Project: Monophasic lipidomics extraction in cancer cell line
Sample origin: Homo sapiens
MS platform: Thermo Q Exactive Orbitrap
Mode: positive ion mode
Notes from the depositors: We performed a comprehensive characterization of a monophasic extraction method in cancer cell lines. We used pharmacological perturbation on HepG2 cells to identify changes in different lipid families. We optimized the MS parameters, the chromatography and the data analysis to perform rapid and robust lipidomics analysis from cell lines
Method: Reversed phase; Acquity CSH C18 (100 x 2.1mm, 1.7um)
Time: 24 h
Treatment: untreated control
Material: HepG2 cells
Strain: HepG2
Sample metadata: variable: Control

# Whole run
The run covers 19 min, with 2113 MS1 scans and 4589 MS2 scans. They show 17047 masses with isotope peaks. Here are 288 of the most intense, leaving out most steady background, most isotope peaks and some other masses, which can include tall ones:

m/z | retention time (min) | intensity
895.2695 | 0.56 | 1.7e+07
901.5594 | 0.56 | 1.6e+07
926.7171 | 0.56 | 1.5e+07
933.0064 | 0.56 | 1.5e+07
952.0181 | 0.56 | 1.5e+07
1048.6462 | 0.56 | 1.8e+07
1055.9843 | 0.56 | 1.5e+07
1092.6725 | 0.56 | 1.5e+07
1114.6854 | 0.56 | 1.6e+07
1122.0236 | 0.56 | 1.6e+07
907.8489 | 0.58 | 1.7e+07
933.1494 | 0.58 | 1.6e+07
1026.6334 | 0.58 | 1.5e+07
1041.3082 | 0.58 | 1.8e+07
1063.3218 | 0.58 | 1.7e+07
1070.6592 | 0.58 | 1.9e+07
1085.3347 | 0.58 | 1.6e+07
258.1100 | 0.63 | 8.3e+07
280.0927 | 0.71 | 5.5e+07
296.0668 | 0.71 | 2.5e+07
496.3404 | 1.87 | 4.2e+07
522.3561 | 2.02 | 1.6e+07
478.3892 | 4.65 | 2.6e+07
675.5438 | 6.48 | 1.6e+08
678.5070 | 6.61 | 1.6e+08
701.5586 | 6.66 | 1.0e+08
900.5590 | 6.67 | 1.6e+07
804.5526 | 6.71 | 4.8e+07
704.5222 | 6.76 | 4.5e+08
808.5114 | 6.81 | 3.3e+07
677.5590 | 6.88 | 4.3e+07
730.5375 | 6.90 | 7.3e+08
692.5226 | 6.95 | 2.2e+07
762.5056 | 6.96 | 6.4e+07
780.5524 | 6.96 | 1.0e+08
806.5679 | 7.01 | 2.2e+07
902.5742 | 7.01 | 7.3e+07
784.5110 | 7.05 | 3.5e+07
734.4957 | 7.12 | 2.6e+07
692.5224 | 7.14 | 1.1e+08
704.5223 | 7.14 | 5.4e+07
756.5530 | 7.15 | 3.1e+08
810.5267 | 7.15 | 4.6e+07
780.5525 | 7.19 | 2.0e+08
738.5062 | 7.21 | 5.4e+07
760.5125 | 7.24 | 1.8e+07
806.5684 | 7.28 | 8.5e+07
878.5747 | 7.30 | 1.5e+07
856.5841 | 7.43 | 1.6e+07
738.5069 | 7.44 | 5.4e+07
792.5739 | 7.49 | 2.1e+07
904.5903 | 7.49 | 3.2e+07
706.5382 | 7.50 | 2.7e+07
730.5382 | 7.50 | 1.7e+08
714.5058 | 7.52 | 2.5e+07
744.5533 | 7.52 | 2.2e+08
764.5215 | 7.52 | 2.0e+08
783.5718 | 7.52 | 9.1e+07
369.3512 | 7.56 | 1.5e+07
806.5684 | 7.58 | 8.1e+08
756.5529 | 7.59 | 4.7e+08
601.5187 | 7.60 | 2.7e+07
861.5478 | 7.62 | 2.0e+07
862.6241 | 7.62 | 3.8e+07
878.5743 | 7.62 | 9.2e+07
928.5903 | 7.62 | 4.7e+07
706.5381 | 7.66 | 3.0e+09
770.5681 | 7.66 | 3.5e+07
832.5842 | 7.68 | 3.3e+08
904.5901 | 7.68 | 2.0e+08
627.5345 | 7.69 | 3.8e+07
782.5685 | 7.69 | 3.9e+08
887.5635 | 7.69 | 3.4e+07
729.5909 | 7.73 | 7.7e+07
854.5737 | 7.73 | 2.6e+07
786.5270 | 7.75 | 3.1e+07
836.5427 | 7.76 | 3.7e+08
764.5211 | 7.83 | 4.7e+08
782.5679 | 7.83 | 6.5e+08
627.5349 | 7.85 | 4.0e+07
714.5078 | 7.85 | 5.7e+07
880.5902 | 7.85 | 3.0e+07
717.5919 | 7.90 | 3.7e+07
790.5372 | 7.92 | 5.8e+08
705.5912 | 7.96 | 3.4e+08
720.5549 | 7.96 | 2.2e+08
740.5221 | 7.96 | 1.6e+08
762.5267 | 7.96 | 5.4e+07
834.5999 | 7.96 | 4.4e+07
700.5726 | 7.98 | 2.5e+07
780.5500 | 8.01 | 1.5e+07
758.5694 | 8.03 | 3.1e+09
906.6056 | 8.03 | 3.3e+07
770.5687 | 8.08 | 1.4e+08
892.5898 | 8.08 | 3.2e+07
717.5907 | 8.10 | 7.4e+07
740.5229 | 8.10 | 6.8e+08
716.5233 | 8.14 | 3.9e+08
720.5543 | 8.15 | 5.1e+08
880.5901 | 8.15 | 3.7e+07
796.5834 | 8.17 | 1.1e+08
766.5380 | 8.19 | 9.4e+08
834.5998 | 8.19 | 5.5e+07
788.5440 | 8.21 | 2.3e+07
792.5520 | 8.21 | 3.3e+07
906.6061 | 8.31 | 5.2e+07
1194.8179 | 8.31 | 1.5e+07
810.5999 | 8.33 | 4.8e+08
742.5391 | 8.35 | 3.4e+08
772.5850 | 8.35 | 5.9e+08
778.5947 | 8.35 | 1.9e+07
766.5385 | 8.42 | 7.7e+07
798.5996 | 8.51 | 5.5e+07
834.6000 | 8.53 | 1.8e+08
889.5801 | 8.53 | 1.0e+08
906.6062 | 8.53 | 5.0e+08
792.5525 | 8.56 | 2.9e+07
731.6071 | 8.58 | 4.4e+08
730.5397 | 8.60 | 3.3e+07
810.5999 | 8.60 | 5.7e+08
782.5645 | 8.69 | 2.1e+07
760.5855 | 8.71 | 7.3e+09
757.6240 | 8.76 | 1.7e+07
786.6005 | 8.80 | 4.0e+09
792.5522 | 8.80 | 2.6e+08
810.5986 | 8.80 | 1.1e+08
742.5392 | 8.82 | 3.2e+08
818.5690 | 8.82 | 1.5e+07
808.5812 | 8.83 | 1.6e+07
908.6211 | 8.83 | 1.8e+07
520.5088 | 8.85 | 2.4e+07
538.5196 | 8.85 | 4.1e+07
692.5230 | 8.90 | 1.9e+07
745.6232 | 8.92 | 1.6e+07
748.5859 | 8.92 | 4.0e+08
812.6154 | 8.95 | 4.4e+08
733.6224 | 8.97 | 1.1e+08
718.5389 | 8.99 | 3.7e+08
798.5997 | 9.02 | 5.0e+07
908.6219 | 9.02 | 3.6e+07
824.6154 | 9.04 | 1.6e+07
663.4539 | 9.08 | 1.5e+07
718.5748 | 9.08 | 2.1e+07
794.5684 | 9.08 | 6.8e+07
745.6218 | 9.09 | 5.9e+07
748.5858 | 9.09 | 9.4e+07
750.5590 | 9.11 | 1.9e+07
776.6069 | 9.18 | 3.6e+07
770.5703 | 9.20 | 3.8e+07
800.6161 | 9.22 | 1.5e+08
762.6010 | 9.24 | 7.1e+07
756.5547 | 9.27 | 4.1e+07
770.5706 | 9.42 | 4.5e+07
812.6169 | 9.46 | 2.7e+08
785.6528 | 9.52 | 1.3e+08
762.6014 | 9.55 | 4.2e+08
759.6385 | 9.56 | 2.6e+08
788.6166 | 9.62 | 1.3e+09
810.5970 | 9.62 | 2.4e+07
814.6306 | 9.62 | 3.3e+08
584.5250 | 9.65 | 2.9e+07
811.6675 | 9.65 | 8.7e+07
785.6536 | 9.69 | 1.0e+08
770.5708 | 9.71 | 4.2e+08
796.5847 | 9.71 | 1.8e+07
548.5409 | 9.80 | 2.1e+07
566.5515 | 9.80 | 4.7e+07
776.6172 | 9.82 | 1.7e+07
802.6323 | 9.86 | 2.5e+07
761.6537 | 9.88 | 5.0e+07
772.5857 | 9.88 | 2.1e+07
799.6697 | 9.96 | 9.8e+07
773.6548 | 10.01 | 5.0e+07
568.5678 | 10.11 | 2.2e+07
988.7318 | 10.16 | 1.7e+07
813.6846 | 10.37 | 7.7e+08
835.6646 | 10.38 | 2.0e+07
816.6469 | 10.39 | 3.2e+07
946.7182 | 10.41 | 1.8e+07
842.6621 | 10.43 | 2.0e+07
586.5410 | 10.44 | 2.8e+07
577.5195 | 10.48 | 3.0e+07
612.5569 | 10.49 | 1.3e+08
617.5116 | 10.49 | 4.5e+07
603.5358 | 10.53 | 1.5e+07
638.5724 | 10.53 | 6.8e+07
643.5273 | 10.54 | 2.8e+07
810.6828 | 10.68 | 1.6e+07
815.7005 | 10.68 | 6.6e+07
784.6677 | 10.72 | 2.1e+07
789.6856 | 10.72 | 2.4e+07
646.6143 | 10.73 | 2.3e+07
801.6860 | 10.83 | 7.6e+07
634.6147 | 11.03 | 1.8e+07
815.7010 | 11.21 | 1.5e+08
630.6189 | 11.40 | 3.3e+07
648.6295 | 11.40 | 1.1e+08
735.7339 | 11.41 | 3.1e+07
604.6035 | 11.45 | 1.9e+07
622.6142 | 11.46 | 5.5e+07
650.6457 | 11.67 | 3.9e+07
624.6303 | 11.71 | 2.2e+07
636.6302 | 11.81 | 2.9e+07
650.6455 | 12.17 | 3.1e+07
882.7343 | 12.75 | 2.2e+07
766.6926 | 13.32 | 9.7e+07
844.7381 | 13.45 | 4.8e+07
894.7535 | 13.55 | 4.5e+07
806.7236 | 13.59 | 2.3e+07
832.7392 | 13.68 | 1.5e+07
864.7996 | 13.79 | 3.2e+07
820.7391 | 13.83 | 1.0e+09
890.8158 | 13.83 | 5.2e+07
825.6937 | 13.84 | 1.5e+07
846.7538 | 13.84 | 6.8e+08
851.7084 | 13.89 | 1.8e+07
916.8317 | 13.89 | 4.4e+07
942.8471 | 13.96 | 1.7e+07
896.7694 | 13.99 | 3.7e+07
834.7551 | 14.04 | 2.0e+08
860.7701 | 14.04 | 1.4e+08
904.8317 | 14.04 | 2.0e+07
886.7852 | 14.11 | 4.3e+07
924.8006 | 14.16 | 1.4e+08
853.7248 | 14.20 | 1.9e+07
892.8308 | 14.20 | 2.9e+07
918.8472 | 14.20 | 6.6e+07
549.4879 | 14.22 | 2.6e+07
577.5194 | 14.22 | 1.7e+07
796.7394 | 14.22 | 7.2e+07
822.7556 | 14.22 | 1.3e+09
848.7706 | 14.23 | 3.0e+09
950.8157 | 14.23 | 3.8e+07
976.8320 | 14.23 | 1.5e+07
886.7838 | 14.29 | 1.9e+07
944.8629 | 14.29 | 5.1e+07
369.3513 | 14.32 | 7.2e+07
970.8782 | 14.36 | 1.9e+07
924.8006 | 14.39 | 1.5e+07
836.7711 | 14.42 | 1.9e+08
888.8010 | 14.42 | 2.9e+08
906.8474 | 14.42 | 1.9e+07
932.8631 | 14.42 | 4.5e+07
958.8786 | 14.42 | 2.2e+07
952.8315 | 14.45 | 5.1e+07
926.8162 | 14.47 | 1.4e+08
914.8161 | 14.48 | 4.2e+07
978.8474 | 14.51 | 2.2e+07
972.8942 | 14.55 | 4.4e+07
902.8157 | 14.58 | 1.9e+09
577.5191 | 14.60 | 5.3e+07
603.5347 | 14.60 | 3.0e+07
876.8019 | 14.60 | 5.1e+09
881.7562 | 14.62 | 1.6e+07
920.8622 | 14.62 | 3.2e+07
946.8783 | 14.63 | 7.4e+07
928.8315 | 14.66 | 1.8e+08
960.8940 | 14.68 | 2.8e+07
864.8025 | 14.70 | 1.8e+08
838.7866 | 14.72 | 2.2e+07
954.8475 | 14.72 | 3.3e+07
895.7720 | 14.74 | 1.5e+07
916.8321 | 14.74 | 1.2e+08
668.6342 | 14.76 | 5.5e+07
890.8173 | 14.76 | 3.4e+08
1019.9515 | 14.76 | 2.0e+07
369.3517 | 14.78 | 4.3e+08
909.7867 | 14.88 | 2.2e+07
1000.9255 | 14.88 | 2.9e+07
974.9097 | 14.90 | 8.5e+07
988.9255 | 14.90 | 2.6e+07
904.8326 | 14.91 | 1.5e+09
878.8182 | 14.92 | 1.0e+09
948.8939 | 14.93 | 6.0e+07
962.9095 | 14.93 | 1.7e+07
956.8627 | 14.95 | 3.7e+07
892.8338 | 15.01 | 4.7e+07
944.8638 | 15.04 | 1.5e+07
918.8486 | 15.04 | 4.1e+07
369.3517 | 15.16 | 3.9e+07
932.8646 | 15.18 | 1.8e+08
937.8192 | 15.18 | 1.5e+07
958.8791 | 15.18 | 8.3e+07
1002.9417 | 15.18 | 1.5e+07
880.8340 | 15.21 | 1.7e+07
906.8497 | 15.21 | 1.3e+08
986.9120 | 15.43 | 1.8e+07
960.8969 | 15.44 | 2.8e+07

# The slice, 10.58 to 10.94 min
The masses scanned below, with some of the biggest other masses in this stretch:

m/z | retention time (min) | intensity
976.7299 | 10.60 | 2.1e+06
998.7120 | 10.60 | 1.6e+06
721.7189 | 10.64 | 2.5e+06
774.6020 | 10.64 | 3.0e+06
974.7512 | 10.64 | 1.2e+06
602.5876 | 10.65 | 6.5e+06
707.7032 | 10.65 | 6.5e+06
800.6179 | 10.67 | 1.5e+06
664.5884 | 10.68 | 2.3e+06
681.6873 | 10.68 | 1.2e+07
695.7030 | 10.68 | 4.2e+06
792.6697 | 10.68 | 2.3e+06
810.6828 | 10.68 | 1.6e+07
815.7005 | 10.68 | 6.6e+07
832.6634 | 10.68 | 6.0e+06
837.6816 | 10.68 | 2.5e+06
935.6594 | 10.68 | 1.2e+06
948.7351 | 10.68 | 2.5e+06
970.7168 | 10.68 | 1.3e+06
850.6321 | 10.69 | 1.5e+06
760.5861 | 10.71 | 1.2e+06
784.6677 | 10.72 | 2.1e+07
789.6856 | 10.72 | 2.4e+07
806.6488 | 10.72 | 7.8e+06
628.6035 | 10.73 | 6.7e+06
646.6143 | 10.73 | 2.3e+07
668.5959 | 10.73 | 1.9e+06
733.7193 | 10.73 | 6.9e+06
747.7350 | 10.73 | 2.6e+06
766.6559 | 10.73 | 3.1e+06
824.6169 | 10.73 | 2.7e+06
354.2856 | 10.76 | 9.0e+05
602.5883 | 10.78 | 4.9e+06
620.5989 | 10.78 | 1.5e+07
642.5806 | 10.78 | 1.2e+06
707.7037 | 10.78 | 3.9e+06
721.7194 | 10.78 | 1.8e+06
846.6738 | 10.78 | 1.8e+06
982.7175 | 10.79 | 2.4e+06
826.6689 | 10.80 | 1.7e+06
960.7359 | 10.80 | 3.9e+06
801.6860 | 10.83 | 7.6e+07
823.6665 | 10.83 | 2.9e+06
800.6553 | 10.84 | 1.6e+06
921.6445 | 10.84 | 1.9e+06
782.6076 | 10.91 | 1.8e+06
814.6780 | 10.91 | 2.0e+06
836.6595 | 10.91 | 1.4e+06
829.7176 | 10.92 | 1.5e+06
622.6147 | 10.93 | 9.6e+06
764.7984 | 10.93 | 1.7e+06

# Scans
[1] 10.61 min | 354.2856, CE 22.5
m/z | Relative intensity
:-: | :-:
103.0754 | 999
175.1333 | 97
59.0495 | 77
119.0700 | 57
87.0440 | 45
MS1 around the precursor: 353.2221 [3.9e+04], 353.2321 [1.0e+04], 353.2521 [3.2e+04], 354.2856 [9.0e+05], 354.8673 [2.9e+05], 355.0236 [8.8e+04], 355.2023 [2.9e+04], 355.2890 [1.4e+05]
Ion C17H40NO6+, likely [M+NH4]+ of C17H36O6; structure open. Confidence 0.93. Likely class: Organooxygen compounds.
Peaks: 175.1333 = C9H19O3+; 119.0700 = C5H11O3+; 103.0754 = C5H11O2+; 87.0440 = C4H7O2+; 59.0495 = C3H7O+
Ranked candidates for C17H36O6 [M+NH4]+: CCCCOCCOCCOCOCCOCCOCCCC 24%; none of these 76%

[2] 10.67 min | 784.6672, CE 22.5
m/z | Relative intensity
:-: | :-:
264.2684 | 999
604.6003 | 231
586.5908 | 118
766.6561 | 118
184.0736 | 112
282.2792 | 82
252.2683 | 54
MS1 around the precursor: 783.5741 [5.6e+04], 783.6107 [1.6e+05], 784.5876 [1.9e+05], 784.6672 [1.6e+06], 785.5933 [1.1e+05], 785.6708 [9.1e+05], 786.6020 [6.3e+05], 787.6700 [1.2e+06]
HexCer 18:1;O2/22:0, C46H89NO8, [M+H]+; hexosylceramide by its class-specific fragments.
Peaks: 766.6561 = C46H88NO7+ (H2O lost); 604.6003 = C40H78NO2+; 586.5908 = C40H76NO+; 282.2792 = C18H36NO+; 264.2684 = C18H34N+; 252.2683 = C17H34N+

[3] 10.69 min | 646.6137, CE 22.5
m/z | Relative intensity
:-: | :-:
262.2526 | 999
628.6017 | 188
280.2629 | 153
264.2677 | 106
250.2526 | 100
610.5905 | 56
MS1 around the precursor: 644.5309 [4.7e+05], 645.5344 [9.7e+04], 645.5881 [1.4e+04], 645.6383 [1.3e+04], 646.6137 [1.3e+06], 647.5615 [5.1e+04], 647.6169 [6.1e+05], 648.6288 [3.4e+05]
Ion C42H80NO3+, likely [M+H]+ of C42H79NO3; structure open. Confidence 0.98. Likely class: Fatty Acyls.
Peaks: 628.6017 = C42H78NO2+ (H2O lost); 610.5905 = C42H76NO+ (2 H2O lost); 280.2629 = C18H34NO+; 264.2677 = C18H34N+; 262.2526 = C18H32N+; 250.2526 = C17H32N+

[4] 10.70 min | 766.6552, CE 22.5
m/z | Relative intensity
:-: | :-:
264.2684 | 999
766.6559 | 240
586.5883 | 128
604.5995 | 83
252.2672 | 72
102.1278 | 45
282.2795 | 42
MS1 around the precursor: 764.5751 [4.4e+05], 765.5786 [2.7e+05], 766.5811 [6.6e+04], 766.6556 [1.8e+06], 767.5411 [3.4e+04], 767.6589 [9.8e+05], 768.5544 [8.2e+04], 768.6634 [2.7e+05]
Elutes with scan 2, and together they fit one molecule, C46H89NO8, as [M+H]+ there and [M+H-H2O]+ here. The ion is then C46H88NO7+.
Peaks: 766.6559 = precursor; 604.5995 = C40H78NO2+; 282.2795 = C18H36NO+; 264.2684 = C18H34N+; 252.2672 = C17H34N+; 102.1278 = C6H16N+

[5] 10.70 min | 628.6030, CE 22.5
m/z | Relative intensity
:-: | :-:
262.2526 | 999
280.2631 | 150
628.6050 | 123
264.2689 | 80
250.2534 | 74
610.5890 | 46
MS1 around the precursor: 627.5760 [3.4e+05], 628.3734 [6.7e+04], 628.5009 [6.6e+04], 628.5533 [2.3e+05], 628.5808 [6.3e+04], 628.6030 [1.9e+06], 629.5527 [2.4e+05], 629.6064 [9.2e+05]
Appears at about the same time as scan 3, and the two masses fit one molecule, C42H79NO3, as [M+H]+ there and [M+H-H2O]+ here. That would make the ion C42H78NO2+.
Peaks: 628.6050 = precursor; 610.5890 = C42H76NO+ (H2O lost); 280.2631 = C18H34NO+; 264.2689 = C18H34N+; 262.2526 = C18H32N+; 250.2534 = C17H32N+

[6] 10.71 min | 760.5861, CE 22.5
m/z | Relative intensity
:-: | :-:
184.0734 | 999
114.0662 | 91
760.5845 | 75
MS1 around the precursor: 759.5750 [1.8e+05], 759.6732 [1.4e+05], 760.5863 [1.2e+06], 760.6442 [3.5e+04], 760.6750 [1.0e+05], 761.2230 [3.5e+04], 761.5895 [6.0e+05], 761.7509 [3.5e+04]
Level 3: PC 34:1 | C42H82NO8P | [M+H]+.
Peaks: 760.5845 = precursor; 184.0734 = C5H15NO4P+

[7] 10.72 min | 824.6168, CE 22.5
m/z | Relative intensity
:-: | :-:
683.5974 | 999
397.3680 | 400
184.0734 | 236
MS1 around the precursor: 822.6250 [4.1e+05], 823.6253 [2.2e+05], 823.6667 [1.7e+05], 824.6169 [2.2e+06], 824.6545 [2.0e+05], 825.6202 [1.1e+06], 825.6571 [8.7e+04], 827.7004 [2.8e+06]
Composition C47H87NO8P+; not identified further. Confidence 1.00. Likely class: Glycerophospholipids.
Peaks: 683.5974 = C45H79O4+; 397.3680 = C25H49O3+; 184.0734 = C5H15NO4P+

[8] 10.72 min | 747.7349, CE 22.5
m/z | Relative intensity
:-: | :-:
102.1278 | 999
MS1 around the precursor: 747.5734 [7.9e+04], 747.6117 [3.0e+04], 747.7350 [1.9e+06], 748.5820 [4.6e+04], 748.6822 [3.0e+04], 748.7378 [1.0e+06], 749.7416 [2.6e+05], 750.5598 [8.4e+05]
Small ions: 102.1278 C6H16N+. Formula candidates: C48H95N2O3+, score 0.45. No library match.

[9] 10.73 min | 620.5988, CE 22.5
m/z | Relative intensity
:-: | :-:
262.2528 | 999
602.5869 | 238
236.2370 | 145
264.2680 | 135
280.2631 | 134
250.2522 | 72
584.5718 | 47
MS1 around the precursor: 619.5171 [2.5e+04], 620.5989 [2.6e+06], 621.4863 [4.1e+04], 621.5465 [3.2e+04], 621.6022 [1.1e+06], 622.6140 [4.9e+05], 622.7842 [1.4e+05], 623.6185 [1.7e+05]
Ion C40H78NO3+, likely [M+H]+ of C40H77NO3; structure open. Confidence 0.94.
Peaks: 602.5869 = C40H76NO2+ (H2O lost); 280.2631 = C18H34NO+; 264.2680 = C18H34N+; 262.2528 = C18H32N+; 250.2522 = C17H32N+; 236.2370 = C16H30N+

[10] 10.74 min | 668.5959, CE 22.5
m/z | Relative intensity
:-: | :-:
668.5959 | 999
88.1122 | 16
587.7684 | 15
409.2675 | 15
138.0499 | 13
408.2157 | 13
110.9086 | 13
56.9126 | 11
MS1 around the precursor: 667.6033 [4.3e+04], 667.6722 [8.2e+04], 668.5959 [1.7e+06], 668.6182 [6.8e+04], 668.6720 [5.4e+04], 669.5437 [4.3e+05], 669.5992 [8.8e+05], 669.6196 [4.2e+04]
Elutes with scan 3, and the two masses fit one molecule, C42H79NO3, as [M+H]+ there and [M+Na]+ here. The ion is then C42H79NNaO3+.

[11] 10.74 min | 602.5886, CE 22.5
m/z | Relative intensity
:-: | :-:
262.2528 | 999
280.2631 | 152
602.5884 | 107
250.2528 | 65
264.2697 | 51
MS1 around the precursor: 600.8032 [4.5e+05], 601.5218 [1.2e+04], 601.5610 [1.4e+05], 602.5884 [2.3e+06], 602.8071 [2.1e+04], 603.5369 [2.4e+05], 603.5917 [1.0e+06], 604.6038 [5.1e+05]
Comes out with scan 9, and together they fit one molecule, C40H77NO3, as [M+H]+ there and [M+H-H2O]+ here. The ion is then C40H76NO2+.
Peaks: 602.5884 = precursor; 280.2631 = C18H34NO+; 264.2697 = C18H34N+; 262.2528 = C18H32N+; 250.2528 = C17H32N+

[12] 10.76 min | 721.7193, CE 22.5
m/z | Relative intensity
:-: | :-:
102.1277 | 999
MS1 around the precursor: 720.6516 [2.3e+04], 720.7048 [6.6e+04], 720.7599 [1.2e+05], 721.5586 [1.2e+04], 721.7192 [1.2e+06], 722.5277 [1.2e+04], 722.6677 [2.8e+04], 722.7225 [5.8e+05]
Small ions: 102.1277 C6H16N+. Formula candidates: C46H93N2O3+, score 0.55. Top candidate: [M+H]+ of C46H92N2O3. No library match.

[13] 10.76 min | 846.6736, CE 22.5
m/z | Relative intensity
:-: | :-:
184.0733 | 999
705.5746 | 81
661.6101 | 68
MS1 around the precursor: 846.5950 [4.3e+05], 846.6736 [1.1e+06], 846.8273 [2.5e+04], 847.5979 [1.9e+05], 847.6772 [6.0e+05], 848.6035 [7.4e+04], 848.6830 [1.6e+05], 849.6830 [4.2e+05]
Ion formula probably C49H94NNaO6P+. This ion alone may not settle the call. Confidence 0.79.

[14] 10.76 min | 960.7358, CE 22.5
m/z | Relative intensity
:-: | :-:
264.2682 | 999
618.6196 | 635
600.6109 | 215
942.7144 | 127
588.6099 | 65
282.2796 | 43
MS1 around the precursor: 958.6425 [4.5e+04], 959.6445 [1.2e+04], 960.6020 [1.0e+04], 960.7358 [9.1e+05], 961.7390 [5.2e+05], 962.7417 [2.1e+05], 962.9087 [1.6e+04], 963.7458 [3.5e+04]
Ion C53H102NO13+, likely [M+H]+ of C53H101NO13; structure open. Confidence 0.99. Likely class: Sphingolipids.
Peaks: 618.6196 = C41H80NO2+; 600.6109 = C41H78NO+; 588.6099 = C40H78NO+; 282.2796 = C18H36NO+; 264.2682 = C18H34N+

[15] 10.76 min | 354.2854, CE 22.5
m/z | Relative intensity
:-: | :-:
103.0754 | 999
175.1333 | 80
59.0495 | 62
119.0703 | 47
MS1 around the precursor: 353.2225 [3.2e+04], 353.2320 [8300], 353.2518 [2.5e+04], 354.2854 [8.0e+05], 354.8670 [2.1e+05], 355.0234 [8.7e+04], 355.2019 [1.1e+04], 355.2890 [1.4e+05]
Ion C17H40NO6+, likely [M+NH4]+ of C17H36O6; structure open. Confidence 0.93. Likely class: Organooxygen compounds.
Peaks: 175.1333 = C9H19O3+; 119.0703 = C5H11O3+; 103.0754 = C5H11O2+; 59.0495 = C3H7O+
Ranked candidates for C17H36O6 [M+NH4]+: CCCCOCCOCCOCOCCOCCOCCCC 24%; none of these 76%

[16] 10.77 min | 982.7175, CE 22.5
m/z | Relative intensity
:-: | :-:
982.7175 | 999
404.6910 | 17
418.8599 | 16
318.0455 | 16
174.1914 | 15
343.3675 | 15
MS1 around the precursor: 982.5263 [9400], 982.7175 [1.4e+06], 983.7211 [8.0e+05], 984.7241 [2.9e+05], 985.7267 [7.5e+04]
Comes out with scan 14, and together they fit one molecule, C53H101NO13, as [M+H]+ there and [M+Na]+ here. That would make the ion C53H101NNaO13+.

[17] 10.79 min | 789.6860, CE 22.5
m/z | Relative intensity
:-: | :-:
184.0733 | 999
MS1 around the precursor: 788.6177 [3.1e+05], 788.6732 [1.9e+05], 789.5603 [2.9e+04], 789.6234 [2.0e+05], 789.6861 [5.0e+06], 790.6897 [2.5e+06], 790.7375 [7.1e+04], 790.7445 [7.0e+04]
Ion C45H94N2O6P+, likely [M+H]+ of C45H93N2O6P; structure open. Confidence 0.86. Likely class: Sphingolipids. This scan alone may not settle the call.
Peaks: 184.0733 = C5H15NO4P+

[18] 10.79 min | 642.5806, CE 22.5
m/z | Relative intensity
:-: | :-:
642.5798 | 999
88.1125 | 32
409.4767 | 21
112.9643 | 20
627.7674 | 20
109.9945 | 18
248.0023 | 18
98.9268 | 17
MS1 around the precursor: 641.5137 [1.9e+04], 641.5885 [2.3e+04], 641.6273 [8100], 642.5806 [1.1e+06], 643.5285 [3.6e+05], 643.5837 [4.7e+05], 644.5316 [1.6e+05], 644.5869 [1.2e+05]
Elutes with scan 9, and together they fit one molecule, C40H77NO3, as [M+H]+ there and [M+Na]+ here. So this ion is probably C40H77NNaO3+.

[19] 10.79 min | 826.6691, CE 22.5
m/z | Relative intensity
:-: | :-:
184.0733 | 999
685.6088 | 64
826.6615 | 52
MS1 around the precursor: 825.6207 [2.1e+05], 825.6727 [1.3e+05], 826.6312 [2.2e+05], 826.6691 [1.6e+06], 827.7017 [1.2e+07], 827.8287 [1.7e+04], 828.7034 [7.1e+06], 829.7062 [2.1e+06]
Level 3: PC O-40:3 | C48H92NO7P | [M+H]+. Only the total of carbons and double bonds is known.
Peaks: 826.6615 = precursor; 685.6088 = C45H81O4+; 184.0733 = C5H15NO4P+

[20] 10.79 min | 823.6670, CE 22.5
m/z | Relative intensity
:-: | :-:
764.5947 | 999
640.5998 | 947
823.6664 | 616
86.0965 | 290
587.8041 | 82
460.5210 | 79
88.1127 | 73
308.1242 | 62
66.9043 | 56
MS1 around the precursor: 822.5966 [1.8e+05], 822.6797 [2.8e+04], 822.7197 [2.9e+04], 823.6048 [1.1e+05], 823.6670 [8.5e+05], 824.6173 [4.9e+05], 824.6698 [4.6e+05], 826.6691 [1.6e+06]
Ion C46H93N2NaO6P+, likely [M+Na]+ of C46H93N2O6P; structure open. Confidence 0.88. Likely class: Sphingolipids.
Peaks: 823.6664 = precursor; 764.5947 = C43H84NNaO6P+ (C3H9N lost); 88.1127 = C5H14N+; 86.0965 = C5H12N+

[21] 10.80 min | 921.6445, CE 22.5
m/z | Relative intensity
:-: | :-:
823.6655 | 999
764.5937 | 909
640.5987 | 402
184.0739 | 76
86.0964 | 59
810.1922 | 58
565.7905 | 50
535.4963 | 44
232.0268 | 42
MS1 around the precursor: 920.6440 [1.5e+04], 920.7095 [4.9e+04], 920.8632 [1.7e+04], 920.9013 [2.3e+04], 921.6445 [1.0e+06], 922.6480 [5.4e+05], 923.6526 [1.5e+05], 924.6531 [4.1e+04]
Neutral losses: H3PO4 to 823.6655. Small ions: 86.0964 C5H12N+. No formula scored well. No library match.

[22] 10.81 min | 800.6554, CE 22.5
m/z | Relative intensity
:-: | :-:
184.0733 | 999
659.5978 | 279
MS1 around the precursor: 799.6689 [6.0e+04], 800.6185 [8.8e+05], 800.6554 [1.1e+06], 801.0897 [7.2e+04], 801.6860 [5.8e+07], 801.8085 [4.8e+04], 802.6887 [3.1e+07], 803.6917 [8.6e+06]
ether phosphatidylcholine; PC O-38:2; C46H90NO7P; [M+H]+.
Peaks: 659.5978 = C43H79O4+; 184.0733 = C5H15NO4P+

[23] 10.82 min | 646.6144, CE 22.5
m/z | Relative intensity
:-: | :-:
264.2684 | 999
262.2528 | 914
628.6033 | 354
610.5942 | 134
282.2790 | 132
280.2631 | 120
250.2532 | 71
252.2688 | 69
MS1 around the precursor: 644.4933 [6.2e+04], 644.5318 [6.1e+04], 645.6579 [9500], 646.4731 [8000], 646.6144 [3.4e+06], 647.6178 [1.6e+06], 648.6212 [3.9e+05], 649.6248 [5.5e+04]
ceramide; Cer 42:3;O2; C42H79NO3; [M+H]+. Only the total of carbons and double bonds is known.
Peaks: 628.6033 = C42H78NO2+ (H2O lost); 610.5942 = C42H76NO+ (2 H2O lost); 282.2790 = C18H36NO+; 280.2631 = C18H34NO+; 264.2684 = C18H34N+; 262.2528 = C18H32N+; 252.2688 = C17H34N+; 250.2532 = C17H32N+

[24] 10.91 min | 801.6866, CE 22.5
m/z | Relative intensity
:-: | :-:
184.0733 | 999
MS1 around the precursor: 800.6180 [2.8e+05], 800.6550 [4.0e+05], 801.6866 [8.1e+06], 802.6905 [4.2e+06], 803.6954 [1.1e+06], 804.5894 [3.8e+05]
Elutes with scan 20, and together they fit one molecule, C46H93N2O6P, as [M+Na]+ there and [M+H]+ here. The ion is then C46H94N2O6P+.
Peaks: 184.0733 = C5H15NO4P+

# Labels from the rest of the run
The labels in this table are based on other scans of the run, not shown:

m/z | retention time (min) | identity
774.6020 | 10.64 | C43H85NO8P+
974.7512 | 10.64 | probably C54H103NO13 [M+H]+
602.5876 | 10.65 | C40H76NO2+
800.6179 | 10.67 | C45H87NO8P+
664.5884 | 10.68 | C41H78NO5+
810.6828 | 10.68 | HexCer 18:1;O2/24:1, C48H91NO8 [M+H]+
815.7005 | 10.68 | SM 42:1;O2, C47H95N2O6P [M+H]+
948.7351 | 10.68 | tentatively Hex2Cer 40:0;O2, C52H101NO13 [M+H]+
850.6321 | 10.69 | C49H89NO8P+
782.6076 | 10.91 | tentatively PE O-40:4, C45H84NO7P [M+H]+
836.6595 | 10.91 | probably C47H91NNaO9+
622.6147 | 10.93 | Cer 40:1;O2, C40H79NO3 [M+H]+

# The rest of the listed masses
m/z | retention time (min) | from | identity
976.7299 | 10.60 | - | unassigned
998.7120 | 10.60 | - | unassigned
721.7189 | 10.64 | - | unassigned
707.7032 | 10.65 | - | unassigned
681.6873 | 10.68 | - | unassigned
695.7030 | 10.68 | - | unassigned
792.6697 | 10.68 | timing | probably [M+H-H2O]+ of the molecule that gives 810.6828 (HexCer 18:1;O2/24:1)
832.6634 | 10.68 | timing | probably [M+Na]+ of the molecule that gives 810.6828 (HexCer 18:1;O2/24:1)
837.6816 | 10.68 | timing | probably [M+Na]+ of the molecule that gives 815.7005 (SM 42:1;O2)
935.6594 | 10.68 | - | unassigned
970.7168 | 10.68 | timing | probably [M+Na]+ of the molecule that gives 948.7351 (tentatively Hex2Cer 40:0;O2)
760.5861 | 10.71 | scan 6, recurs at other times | PC 34:1, C42H82NO8P [M+H]+ (perhaps background, or a peak's tail)
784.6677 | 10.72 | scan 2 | HexCer 18:1;O2/22:0, C46H89NO8 [M+H]+
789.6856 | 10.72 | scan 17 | probably C45H93N2O6P [M+H]+
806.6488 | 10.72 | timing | probably [M+Na]+ of the molecule that gives 784.6677 (HexCer 18:1;O2/22:0)
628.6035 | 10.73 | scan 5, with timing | probably [M+H-H2O]+ of the molecule that gives 646.6143 (Cer 42:3;O2)
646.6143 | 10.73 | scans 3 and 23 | Cer 42:3;O2, C42H79NO3 [M+H]+
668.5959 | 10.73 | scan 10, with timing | probably [M+Na]+ of the molecule that gives 646.6143 (Cer 42:3;O2)
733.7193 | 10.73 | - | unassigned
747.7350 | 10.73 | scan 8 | unassigned
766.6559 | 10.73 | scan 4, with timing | probably [M+H-H2O]+ of the molecule that gives 784.6677 (HexCer 18:1;O2/22:0)
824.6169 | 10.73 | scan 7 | C47H87NO8P+
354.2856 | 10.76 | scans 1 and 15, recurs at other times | probably C17H36O6 [M+NH4]+ (perhaps background, or a peak's tail)
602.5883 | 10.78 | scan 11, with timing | probably [M+H-H2O]+ of the molecule that gives 620.5989 (C40H77NO3)
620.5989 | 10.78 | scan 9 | probably C40H77NO3 [M+H]+
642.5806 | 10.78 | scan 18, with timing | probably [M+Na]+ of the molecule that gives 620.5989 (C40H77NO3)
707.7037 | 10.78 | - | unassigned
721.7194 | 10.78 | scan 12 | unassigned
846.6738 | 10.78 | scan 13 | tentatively C49H94NNaO6P+
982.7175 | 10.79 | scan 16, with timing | probably [M+Na]+ of the molecule that gives 960.7359 (C53H101NO13)
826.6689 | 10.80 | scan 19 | PC O-40:3, C48H92NO7P [M+H]+
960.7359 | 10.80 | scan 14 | probably C53H101NO13 [M+H]+
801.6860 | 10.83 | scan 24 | probably C46H93N2O6P [M+H]+
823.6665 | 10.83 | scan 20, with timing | probably [M+Na]+ of the molecule that gives 801.6860 (C46H93N2O6P)
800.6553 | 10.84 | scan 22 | PC O-38:2, C46H90NO7P [M+H]+
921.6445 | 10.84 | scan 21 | unassigned
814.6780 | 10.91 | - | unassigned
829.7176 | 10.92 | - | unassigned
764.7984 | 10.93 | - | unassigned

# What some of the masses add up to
- At 10.68 min, 2 masses probably come from one molecule, SM 42:1;O2 (C47H95N2O6P): 815.7005 [M+H]+ and 837.6816 [M+Na]+.
- At 10.68 min, 3 masses probably come from one molecule, HexCer 18:1;O2/24:1 (C48H91NO8): 810.6828 [M+H]+, 832.6634 [M+Na]+ and 792.6697 [M+H-H2O]+.
- At 10.68 min, 2 masses probably come from one molecule, tentatively Hex2Cer 40:0;O2 (C52H101NO13): 948.7351 [M+H]+ and 970.7168 [M+Na]+.
- At 10.72 min, 3 masses probably come from one molecule, HexCer 18:1;O2/22:0 (C46H89NO8): 784.6677 [M+H]+, 806.6488 [M+Na]+ and 766.6559 [M+H-H2O]+.
- At 10.73 min, 3 masses probably come from one molecule, Cer 42:3;O2 (C42H79NO3): 646.6143 [M+H]+, 668.5959 [M+Na]+ and 628.6035 [M+H-H2O]+.
- At 10.78 min, 3 masses probably come from one molecule, C40H77NO3: 620.5989 [M+H]+, 642.5806 [M+Na]+ and 602.5883 [M+H-H2O]+.
- At 10.80 min, 2 masses probably come from one molecule, C53H101NO13: 960.7359 [M+H]+ and 982.7175 [M+Na]+.
- At 10.83 min, 2 masses probably come from one molecule, C46H93N2O6P: 801.6860 [M+H]+ and 823.6665 [M+Na]+.